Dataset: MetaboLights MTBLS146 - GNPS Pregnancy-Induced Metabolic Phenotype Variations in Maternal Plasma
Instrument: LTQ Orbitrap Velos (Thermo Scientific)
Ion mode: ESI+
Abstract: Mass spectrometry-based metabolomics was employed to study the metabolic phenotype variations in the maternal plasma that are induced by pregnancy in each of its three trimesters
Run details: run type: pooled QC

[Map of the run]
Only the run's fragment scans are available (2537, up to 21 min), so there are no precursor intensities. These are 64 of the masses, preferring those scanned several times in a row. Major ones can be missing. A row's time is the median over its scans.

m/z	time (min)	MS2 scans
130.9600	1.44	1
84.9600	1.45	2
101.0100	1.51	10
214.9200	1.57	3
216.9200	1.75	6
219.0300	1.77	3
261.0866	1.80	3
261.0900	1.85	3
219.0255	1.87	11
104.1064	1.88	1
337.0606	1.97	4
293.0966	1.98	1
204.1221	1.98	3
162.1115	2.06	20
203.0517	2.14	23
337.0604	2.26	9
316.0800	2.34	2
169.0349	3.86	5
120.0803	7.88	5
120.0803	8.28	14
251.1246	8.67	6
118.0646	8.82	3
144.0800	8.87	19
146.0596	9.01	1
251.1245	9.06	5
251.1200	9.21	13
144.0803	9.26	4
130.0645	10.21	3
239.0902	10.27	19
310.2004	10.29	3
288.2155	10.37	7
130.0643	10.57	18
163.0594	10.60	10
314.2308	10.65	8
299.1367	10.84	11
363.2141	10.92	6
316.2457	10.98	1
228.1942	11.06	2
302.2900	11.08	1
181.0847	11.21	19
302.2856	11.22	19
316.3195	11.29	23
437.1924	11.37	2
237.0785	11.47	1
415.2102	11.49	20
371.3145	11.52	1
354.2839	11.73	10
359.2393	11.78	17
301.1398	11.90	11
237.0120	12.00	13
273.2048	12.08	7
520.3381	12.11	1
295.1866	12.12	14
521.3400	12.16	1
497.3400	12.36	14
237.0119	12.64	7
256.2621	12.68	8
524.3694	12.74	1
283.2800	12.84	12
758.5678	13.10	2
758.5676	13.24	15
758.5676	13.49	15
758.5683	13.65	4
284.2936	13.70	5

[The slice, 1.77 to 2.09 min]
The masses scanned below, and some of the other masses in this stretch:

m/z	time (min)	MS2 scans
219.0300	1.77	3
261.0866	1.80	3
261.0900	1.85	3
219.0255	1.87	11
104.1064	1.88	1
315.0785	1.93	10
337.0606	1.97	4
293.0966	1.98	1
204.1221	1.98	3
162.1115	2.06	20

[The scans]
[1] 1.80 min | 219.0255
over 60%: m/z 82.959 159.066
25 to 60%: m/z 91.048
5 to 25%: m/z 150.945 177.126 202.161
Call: Likely inorganic or metal-containing ion. This scan alone may not settle the call. Confidence 0.78.

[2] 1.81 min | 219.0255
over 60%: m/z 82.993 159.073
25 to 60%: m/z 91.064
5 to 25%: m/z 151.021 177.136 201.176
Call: Likely inorganic or metal-containing ion. This scan alone may not settle the call. Confidence 0.77.

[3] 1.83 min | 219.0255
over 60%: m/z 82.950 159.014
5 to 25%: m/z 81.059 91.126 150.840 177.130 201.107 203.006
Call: Likely inorganic or metal-containing ion. This scan alone may not settle the call. Confidence 0.75.

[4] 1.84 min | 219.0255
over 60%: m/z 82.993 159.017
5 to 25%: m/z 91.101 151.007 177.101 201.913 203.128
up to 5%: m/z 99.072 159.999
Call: Likely inorganic or metal-containing ion. This scan alone may not settle the call. Confidence 0.77.

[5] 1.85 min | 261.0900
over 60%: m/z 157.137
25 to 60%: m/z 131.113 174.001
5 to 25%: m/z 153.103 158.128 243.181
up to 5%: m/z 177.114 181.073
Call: Ion formula C8H18N2NaO4S+; adduct and structure open. This scan alone may not settle the call. Much of the strong signal is not assigned to this ion.

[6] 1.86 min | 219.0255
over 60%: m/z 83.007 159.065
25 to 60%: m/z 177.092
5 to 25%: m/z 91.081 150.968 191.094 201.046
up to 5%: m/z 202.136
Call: Likely inorganic or metal-containing ion. This scan alone may not settle the call. Confidence 0.77.

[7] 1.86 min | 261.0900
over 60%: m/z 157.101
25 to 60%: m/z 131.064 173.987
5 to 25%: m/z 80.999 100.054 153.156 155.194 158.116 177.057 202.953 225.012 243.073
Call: Tentative composition C8H18N2NaO4S+. This scan alone may not settle the call.

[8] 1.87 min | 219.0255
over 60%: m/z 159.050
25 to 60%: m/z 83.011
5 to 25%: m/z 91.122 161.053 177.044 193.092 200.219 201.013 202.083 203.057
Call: Likely inorganic or metal-containing ion. This scan alone may not settle the call. Confidence 0.76.

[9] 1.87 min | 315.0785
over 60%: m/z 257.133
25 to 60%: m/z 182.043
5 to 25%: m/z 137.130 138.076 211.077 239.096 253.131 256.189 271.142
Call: Tentative composition C10H16N2NaO8+. This scan alone may not settle the call. Much of the strong signal is not assigned to this ion.

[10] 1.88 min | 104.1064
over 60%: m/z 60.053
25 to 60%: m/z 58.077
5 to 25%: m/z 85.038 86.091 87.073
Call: Ion formula C5H14NO+; adduct and structure open. This scan alone may not settle the call. Much of the strong signal is not assigned to this ion.

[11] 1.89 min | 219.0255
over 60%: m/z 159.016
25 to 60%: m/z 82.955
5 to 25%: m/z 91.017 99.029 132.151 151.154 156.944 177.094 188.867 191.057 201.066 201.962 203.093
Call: Likely inorganic or metal-containing ion. This scan alone may not settle the call. Confidence 0.76.

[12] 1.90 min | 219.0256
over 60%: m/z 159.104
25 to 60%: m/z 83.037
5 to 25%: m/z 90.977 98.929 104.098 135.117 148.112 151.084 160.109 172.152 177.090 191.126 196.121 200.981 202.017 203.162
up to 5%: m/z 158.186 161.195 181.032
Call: Likely inorganic or metal-containing ion. This scan alone may not settle the call. Confidence 0.78.

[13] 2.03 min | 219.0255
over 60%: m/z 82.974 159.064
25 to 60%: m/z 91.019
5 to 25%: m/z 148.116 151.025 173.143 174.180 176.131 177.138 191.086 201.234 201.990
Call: Likely inorganic or metal-containing ion. This scan alone may not settle the call. Confidence 0.77.

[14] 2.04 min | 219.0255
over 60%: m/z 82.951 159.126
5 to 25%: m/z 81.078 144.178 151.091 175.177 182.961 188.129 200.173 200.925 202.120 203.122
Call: Likely inorganic or metal-containing ion. This scan alone may not settle the call. Confidence 0.76.

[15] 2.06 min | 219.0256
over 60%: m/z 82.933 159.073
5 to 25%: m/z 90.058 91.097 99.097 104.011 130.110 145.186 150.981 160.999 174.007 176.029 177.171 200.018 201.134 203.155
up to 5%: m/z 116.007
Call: Likely inorganic or metal-containing ion. This scan alone may not settle the call. Confidence 0.78.

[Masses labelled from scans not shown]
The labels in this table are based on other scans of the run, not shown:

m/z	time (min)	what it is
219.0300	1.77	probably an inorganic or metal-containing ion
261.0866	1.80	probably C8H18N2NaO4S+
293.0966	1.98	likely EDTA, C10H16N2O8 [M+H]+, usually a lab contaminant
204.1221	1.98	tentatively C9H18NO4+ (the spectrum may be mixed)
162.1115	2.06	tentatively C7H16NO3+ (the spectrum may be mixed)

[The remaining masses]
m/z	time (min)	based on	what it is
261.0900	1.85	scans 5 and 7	probably C8H18N2NaO4S+ (the spectrum may be mixed)
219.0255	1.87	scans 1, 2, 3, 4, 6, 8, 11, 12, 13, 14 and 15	probably an inorganic or metal-containing ion
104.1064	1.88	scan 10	probably C5H14NO+ (the spectrum may be mixed)
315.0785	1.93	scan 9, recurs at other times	tentatively C10H16N2NaO8+ (the spectrum may be mixed) (perhaps background, or a peak's tail)
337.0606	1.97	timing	probably [M+2Na-H]+ of the molecule that gives 293.0966 (likely EDTA), usually a lab contaminant

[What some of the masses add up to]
- At 1.98 min, 2 masses probably come from one molecule, likely EDTA (C10H16N2O8), usually a lab contaminant: 293.0966 [M+H]+ and 337.0606 [M+2Na-H]+.